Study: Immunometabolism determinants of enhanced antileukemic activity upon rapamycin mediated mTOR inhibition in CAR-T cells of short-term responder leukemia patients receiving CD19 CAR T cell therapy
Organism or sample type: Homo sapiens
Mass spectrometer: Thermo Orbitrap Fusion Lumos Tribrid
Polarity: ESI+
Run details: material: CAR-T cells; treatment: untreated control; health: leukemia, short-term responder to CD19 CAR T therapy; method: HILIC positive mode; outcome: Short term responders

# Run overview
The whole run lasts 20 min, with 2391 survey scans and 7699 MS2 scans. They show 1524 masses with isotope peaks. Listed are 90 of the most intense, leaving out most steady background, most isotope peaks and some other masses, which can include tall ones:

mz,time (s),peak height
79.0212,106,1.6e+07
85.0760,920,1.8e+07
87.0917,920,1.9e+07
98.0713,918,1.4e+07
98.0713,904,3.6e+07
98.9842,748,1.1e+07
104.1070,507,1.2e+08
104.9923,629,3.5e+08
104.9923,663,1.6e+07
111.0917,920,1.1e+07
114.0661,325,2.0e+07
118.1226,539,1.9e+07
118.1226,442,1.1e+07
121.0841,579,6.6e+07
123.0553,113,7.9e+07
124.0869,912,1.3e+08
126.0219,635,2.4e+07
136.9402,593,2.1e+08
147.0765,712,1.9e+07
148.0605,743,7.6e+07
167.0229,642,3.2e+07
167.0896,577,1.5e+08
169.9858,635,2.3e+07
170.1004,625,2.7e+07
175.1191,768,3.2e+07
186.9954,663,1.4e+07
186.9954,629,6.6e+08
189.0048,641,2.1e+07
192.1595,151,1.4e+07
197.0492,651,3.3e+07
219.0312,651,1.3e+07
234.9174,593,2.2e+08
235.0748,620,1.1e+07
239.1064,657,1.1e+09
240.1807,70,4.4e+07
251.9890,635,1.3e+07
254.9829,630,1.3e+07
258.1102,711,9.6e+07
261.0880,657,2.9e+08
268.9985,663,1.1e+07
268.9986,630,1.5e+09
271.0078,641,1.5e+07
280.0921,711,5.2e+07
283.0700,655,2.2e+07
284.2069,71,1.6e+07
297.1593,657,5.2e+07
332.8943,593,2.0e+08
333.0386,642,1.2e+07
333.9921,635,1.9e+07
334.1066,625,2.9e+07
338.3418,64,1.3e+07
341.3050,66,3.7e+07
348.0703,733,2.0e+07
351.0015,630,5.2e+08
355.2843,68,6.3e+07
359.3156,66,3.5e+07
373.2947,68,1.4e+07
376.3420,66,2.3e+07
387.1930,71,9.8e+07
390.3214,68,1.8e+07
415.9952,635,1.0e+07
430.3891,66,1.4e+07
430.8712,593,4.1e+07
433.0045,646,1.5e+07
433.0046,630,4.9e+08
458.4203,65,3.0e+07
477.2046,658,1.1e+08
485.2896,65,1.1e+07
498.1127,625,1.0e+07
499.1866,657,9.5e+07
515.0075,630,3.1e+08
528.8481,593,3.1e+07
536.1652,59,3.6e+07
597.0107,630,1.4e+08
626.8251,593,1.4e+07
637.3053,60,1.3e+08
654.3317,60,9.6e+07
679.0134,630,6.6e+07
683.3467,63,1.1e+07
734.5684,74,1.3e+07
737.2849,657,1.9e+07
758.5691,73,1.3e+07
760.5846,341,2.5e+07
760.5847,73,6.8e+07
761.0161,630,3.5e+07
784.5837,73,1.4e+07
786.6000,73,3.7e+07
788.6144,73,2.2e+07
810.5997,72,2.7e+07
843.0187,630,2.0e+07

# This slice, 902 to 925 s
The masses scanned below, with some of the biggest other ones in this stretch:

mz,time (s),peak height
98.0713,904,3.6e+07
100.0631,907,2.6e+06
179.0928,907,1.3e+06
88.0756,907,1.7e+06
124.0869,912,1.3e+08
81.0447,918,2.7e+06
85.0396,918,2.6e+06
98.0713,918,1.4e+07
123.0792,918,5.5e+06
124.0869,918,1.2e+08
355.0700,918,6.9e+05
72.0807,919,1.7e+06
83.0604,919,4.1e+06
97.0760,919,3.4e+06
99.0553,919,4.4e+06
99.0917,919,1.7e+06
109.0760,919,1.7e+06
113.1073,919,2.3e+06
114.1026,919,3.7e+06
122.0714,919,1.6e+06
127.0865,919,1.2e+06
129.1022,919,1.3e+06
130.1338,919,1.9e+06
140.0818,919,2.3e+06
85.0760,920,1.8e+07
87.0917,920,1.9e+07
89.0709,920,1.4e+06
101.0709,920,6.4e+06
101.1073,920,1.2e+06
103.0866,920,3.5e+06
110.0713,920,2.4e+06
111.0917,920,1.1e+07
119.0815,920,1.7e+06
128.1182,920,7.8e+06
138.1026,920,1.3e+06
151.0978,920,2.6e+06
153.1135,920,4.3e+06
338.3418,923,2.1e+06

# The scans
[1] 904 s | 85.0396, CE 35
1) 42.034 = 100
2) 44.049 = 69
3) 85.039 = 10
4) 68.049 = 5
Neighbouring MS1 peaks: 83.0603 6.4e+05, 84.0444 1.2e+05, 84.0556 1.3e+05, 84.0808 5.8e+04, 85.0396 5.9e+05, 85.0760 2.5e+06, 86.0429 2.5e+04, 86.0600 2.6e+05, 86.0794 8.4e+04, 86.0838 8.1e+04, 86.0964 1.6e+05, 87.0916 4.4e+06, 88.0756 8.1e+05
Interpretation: Likely formula C3H4N2O ([M+H]+, ion C3H5N2O+). Confidence 0.86. The spectrum may be mixed.
Candidates for C3H4N2O [M+H]+, with the chance of each: 2-methyl-1,3,4-oxadiazole, Cc1nnco1, p=10%; other, p=90%
Assigned peaks: 85.039: precursor; 42.034: C2H4N+ loss of HNCO

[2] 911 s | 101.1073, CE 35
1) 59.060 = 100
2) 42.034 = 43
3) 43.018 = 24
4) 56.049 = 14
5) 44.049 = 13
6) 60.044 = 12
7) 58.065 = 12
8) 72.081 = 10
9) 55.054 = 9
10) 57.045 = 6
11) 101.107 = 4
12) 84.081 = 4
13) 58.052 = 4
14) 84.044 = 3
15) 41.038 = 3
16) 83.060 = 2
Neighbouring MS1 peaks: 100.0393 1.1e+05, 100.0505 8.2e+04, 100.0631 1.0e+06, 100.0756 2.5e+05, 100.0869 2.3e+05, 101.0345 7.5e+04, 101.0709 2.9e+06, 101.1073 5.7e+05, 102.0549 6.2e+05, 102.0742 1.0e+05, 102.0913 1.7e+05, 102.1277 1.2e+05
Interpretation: Likely formula C5H12N2 ([M+H]+, ion C5H13N2+). Confidence 0.99.
Assigned peaks: 101.107: precursor; 72.081: C4H10N+ loss of CH3N; 59.060: C2H7N2+ loss of C3H6; 58.065: C3H8N+ loss of C2H5N; 57.045: C2H5N2+ loss of C3H8; 56.049: C3H6N+ loss of C2H7N; 55.054: C4H7+ loss of CH6N2; 44.049: C2H6N+ loss of C3H7N; 42.034: C2H4N+ loss of C3H9N

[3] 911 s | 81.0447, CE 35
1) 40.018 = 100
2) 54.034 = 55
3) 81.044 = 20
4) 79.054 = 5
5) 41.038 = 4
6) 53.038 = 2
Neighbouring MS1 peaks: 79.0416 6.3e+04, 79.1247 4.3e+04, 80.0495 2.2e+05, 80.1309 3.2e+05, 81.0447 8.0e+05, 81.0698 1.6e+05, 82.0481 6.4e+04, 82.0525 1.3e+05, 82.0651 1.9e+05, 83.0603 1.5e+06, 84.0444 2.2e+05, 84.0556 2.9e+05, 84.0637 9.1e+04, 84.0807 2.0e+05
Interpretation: Ion formula C4H5N2+; adduct and structure open. Confidence 1.00.
Assigned peaks: 81.044: precursor; 54.034: C3H4N+ loss of HCN; 40.018: C2H2N+ loss of C2H3N

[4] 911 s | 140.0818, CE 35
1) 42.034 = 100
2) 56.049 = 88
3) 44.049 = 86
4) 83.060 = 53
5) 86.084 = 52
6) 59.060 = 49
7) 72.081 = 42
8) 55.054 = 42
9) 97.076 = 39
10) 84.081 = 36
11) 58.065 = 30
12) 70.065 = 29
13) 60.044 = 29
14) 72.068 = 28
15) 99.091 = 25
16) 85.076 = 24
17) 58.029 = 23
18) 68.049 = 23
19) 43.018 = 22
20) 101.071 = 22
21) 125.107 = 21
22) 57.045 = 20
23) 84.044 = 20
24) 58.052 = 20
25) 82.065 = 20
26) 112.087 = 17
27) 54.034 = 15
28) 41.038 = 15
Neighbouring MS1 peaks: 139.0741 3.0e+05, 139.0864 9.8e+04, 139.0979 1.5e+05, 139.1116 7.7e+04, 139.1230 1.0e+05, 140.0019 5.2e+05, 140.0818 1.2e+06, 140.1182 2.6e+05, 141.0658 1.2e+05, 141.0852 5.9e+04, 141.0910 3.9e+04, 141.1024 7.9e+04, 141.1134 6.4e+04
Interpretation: Best ion formula, uncertain: C6H10N3O+. Confidence 0.88.
Assigned peaks: 112.087: C5H10N3+ loss of CO; 101.071: C4H9N2O+ loss of C2HN; 97.076: C5H9N2+ loss of HNCO; 85.076: C4H9N2+ loss of C2HNO; 84.081: C5H10N+ loss of CN2O; 84.044: C4H6NO+ loss of C2H4N2; 83.060: C4H7N2+ loss of C2H3NO; 82.065: C5H8N+ loss of CH2N2O; 72.081: C4H10N+ loss of C2N2O; 70.065: C4H8N+ loss of C2H2N2O; 68.049: C4H6N+ loss of C2H4N2O; 60.044: C2H6NO+ loss of C4H4N2; 59.060: C2H7N2+ loss of C4H3NO; 58.065: C3H8N+ loss of C3H2N2O; 58.029: C2H4NO+ loss of C4H6N2; 57.045: C2H5N2+ loss of C4H5NO; 56.049: C3H6N+ loss of C3H4N2O; 55.054: C4H7+ loss of C2H3N3O; 54.034: C3H4N+ loss of C3H6N2O; 44.049: C2H6N+ loss of C4H4N2O; 43.018: C2H3O+ loss of C4H7N3; 42.034: C2H4N+ loss of C4H6N2O; 41.038: C3H5+ loss of C3H5N3O

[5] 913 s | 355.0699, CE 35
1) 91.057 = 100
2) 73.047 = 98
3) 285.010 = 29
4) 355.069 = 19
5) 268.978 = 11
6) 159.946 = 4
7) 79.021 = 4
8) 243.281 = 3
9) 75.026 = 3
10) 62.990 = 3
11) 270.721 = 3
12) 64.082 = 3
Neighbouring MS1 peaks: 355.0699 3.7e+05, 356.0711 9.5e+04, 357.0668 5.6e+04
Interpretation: Likely siloxane background ion. Confidence 0.95.

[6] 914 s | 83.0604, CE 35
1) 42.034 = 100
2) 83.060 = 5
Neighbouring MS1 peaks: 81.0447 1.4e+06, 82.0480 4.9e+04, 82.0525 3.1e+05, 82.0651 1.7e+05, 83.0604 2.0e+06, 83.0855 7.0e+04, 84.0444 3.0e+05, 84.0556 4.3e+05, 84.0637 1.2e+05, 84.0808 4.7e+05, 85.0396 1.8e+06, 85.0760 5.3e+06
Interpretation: Ion formula C4H7N2+; adduct and structure open. Confidence 0.99.
Assigned peaks: 83.060: precursor; 42.034: C2H4N+ loss of C2H3N

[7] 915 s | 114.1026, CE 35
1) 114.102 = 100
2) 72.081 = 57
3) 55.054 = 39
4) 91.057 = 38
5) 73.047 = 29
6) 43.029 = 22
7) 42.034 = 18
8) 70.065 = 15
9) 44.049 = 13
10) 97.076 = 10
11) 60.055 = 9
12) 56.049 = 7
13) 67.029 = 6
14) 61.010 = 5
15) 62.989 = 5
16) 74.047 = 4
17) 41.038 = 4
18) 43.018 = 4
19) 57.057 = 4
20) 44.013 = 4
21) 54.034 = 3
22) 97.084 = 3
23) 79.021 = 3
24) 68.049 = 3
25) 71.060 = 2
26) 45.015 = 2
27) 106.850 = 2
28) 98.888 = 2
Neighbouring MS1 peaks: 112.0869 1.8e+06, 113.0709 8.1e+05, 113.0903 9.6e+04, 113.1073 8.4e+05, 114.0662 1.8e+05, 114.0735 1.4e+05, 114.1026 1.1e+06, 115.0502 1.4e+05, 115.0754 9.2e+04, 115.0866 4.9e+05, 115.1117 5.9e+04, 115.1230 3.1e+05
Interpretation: Ion formula C5H12N3+; adduct and structure open. Confidence 0.99.
Candidates for C5H11N3 [M+H]+, with the chance of each: 4,5-dimethyl-4,5-dihydro-1H-imidazol-2-amine, CC1N=C(N)NC1C, p=45%; other, p=55%
Assigned peaks: 114.102: precursor; 97.076: C5H9N2+ loss of NH3; 72.081: C4H10N+ loss of CH2N2; 70.065: C4H8N+ loss of CH4N2; 68.049: C4H6N+ loss of CH6N2; 56.049: C3H6N+ loss of C2H6N2; 55.054: C4H7+ loss of CH5N3; 54.034: C3H4N+ loss of C2H8N2; 44.049: C2H6N+ loss of C3H6N2; 42.034: C2H4N+ loss of C3H8N2; 41.038: C3H5+ loss of C2H7N3

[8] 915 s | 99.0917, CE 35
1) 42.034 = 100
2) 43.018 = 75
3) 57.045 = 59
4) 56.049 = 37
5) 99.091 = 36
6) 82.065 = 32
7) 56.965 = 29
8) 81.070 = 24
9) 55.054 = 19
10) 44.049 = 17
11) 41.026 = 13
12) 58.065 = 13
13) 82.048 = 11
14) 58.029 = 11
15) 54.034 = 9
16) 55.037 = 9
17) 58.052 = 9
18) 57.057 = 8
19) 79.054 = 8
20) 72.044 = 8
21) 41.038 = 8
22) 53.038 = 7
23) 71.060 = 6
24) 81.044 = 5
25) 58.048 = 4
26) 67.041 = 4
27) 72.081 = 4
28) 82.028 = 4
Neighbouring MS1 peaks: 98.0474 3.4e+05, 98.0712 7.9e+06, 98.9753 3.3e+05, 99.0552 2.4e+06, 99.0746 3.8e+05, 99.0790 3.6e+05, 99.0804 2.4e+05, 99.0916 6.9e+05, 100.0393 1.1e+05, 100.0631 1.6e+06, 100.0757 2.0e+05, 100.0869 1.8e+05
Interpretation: Ion formula C5H11N2+; adduct and structure open. Confidence 0.95.
Assigned peaks: 99.091: precursor; 82.065: C5H8N+ loss of NH3; 72.081: C4H10N+ loss of HCN; 71.060: C3H7N2+ loss of C2H4; 58.065: C3H8N+ loss of C2H3N; 57.045: C2H5N2+ loss of C3H6; 56.049: C3H6N+ loss of C2H5N; 55.054: C4H7+ loss of CH4N2; 54.034: C3H4N+ loss of C2H7N; 53.038: C4H5+ loss of CH6N2; 44.049: C2H6N+ loss of C3H5N; 42.034: C2H4N+ loss of C3H7N; 41.038: C3H5+ loss of C2H6N2

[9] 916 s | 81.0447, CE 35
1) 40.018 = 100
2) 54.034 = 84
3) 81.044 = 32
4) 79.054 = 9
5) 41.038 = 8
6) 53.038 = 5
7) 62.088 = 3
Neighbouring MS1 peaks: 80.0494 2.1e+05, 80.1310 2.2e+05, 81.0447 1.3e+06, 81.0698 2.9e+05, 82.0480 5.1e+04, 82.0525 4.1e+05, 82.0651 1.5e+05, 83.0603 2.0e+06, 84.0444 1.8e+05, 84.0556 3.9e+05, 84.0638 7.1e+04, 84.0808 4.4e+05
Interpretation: Ion formula C4H5N2+; adduct and structure open. Confidence 1.00.
Assigned peaks: 81.044: precursor; 54.034: C3H4N+ loss of HCN; 41.038: C3H5+ loss of CN2; 40.018: C2H2N+ loss of C2H3N

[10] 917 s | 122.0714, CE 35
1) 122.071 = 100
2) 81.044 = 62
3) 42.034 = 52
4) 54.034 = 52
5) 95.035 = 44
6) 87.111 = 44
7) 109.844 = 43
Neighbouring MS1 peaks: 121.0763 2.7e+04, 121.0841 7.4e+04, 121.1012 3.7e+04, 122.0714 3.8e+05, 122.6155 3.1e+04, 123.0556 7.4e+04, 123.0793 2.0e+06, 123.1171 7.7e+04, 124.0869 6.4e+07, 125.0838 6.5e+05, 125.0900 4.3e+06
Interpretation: Ion formula C6H8N3+; adduct and structure open. A better scan would help confirm this. Confidence 0.98.
Assigned peaks: 122.071: precursor; 81.044: C4H5N2+ loss of C2H3N; 54.034: C3H4N+ loss of C3H4N2; 42.034: C2H4N+ loss of C4H4N2

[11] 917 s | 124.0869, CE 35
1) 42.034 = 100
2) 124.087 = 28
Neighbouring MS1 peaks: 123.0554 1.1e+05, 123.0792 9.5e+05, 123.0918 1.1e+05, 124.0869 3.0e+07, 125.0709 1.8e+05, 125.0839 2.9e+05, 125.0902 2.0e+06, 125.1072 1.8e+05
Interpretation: Ion formula C6H10N3+; adduct and structure open. A better scan would help confirm this. Confidence 0.98.
Candidates for C6H9N3 [M+H]+, with the chance of each: 2-amino-4,6-dimethylpyrimidine, Cc1cc(C)nc(N)n1, p=24%; 3,3'-Iminobispropanenitrile, N#CCCNCCC#N, p=5%; Ampyzine, CN(C)c1cnccn1, p=4%; other, p=67%
Assigned peaks: 124.087: precursor; 42.034: C2H4N+ loss of C4H6N2

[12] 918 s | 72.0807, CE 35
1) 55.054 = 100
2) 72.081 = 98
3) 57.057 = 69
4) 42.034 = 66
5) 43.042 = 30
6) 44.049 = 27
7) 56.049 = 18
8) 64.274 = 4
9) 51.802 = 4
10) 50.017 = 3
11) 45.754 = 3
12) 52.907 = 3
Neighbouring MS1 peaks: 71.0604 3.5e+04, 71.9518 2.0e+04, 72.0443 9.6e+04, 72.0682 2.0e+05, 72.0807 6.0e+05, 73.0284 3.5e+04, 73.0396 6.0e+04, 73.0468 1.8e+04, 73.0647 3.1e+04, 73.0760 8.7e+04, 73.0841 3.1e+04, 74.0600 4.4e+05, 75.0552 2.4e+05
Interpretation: Likely formula C4H9N ([M+H]+, ion C4H10N+). Confidence 0.95.
Assigned peaks: 72.081: precursor; 56.049: C3H6N+ loss of CH4; 55.054: C4H7+ loss of NH3; 44.049: C2H6N+ loss of C2H4; 42.034: C2H4N+ loss of C2H6

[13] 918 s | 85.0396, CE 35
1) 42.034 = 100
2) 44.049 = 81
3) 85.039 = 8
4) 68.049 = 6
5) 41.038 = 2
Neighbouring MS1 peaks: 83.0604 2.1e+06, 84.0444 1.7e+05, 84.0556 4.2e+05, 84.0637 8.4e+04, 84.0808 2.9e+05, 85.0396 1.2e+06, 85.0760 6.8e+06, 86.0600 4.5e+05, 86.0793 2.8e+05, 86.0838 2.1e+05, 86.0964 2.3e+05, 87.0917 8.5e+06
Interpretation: Likely formula C3H4N2O ([M+H]+, ion C3H5N2O+). Confidence 0.86. The spectrum may be mixed.
Candidates for C3H4N2O [M+H]+, with the chance of each: 2-methyl-1,3,4-oxadiazole, Cc1nnco1, p=10%; other, p=90%
Assigned peaks: 85.039: precursor; 42.034: C2H4N+ loss of HNCO

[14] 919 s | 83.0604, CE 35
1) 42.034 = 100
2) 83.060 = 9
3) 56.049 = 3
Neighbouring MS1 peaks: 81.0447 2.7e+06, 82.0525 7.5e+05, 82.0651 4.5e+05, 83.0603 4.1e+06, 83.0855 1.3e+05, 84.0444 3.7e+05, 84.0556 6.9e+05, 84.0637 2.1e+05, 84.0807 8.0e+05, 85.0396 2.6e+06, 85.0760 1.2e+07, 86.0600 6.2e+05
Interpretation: Ion formula C4H7N2+; adduct and structure open. Confidence 0.99.
Assigned peaks: 83.060: precursor; 42.034: C2H4N+ loss of C2H3N

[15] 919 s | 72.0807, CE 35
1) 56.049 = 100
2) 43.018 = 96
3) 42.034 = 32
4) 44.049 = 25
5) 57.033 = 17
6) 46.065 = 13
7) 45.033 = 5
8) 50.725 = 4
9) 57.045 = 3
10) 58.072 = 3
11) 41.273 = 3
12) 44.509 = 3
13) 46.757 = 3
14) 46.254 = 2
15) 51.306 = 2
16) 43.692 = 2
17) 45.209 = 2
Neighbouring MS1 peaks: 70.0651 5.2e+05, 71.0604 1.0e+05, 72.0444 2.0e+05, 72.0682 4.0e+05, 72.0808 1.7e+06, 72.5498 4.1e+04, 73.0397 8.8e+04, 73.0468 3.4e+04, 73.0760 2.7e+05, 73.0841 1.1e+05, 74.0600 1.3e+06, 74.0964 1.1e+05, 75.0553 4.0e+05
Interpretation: Ion formula C4H10N+; adduct and structure open. Confidence 0.98.
Assigned peaks: 56.049: C3H6N+ loss of CH4; 46.065: C2H8N+ loss of C2H2; 44.049: C2H6N+ loss of C2H4; 42.034: C2H4N+ loss of C2H6

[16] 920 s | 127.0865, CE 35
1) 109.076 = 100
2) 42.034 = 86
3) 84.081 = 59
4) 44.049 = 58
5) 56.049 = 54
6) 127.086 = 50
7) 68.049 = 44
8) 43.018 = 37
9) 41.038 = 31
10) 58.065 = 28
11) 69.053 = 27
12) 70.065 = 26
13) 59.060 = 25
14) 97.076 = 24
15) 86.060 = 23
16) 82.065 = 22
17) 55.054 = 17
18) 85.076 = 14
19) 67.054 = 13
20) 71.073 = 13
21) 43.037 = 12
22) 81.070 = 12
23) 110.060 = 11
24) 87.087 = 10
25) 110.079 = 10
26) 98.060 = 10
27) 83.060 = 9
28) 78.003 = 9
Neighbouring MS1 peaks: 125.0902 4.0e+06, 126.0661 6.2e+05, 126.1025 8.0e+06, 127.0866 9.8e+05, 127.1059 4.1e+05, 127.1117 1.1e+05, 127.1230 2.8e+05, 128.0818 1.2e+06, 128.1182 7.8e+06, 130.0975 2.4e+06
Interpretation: Likely formula C6H10N2O ([M+H]+, ion C6H11N2O+). Confidence 0.72. The spectrum may be mixed.
Assigned peaks: 127.086: precursor; 110.060: C6H8NO+ loss of NH3; 109.076: C6H9N2+ loss of H2O; 98.060: C5H8NO+ loss of CH3N; 97.076: C5H9N2+ loss of CH2O; 86.060: C4H8NO+ loss of C2H3N; 85.076: C4H9N2+ loss of C2H2O; 84.081: C5H10N+ loss of HNCO; 83.060: C4H7N2+ loss of C2H4O; 82.065: C5H8N+ loss of CH3NO; 70.065: C4H8N+ loss of C2H3NO; 68.049: C4H6N+ loss of C2H5NO; 67.054: C5H7+ loss of CH4N2O; 59.060: C2H7N2+ loss of C4H4O; 58.065: C3H8N+ loss of C3H3NO; 56.049: C3H6N+ loss of C3H5NO; 55.054: C4H7+ loss of C2H4N2O; 44.049: C2H6N+ loss of C4H5NO; 43.018: C2H3O+ loss of C4H8N2; 42.034: C2H4N+ loss of C4H7NO; 41.038: C3H5+ loss of C3H6N2O

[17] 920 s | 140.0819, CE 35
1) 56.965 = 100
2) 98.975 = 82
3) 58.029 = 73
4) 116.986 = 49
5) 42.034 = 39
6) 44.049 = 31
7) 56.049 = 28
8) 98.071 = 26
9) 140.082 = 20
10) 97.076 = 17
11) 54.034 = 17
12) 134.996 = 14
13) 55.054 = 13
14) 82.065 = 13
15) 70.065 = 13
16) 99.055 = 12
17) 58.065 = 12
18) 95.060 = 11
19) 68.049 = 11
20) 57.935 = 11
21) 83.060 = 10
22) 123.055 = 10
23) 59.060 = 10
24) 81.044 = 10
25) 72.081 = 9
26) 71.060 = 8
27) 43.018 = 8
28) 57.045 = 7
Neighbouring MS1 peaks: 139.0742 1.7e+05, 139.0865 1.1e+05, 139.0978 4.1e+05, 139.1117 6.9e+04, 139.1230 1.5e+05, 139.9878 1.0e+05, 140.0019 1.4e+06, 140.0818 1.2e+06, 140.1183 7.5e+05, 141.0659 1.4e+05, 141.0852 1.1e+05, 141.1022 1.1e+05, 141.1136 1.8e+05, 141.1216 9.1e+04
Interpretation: Likely formula C6H9N3O ([M+H]+, ion C6H10N3O+). Confidence 0.78. The spectrum may be mixed.
Assigned peaks: 140.082: precursor; 123.055: C6H7N2O+ loss of NH3; 99.055: C4H7N2O+ loss of C2H3N; 98.071: C4H8N3+ loss of C2H2O; 97.076: C5H9N2+ loss of HNCO; 95.060: C5H7N2+ loss of CH3NO; 83.060: C4H7N2+ loss of C2H3NO; 82.065: C5H8N+ loss of CH2N2O; 81.044: C4H5N2+ loss of C2H5NO; 72.081: C4H10N+ loss of C2N2O; 71.060: C3H7N2+ loss of C3H3NO; 70.065: C4H8N+ loss of C2H2N2O; 68.049: C4H6N+ loss of C2H4N2O; 59.060: C2H7N2+ loss of C4H3NO; 58.065: C3H8N+ loss of C3H2N2O; 58.029: C2H4NO+ loss of C4H6N2; 57.045: C2H5N2+ loss of C4H5NO; 56.049: C3H6N+ loss of C3H4N2O; 55.054: C4H7+ loss of C2H3N3O; 54.034: C3H4N+ loss of C3H6N2O; 44.049: C2H6N+ loss of C4H4N2O; 43.018: C2H3O+ loss of C4H7N3; 42.034: C2H4N+ loss of C4H6N2O

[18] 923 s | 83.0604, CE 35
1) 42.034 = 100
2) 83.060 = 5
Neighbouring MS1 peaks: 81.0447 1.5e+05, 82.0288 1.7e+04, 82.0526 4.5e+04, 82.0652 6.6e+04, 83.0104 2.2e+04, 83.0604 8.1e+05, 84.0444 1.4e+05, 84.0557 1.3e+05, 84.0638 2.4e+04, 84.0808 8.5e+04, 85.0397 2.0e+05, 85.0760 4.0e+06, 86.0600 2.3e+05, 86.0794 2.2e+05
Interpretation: Ion formula C4H7N2+; adduct and structure open. Confidence 0.99.
Assigned peaks: 83.060: precursor; 42.034: C2H4N+ loss of C2H3N

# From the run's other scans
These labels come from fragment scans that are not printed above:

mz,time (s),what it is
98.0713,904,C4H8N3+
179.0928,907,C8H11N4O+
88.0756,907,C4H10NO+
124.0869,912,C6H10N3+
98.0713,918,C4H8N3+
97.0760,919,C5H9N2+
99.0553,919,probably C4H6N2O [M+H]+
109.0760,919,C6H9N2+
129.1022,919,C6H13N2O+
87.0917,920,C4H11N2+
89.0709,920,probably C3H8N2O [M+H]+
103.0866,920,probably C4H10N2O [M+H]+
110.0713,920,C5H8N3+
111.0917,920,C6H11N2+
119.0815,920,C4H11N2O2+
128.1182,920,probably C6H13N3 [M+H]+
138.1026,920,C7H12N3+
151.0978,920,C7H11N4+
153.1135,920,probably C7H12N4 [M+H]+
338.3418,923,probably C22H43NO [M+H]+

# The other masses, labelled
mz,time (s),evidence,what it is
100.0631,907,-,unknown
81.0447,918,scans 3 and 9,C4H5N2+
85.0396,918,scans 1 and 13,probably C3H4N2O [M+H]+ (the spectrum may be mixed)
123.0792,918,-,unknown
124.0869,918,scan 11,probably C6H10N3+
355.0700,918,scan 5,probably a siloxane background ion
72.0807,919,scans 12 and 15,probably C4H9N [M+H]+
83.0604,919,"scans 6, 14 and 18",C4H7N2+
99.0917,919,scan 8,C5H11N2+
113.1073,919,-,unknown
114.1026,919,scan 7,C5H12N3+
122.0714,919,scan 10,probably C6H8N3+
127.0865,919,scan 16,probably C6H10N2O [M+H]+ (the spectrum may be mixed)
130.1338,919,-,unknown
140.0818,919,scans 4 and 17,probably C6H9N3O [M+H]+ (the spectrum may be mixed)
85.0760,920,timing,probably [M+H-H2O]+ of the molecule that gives 103.0866 (C4H10N2O)
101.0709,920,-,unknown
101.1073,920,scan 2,probably C5H12N2 [M+H]+

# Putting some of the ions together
- At 920 s, 2 masses probably come from one molecule, C4H10N2O: 103.0866 [M+H]+ and 85.0760 [M+H-H2O]+.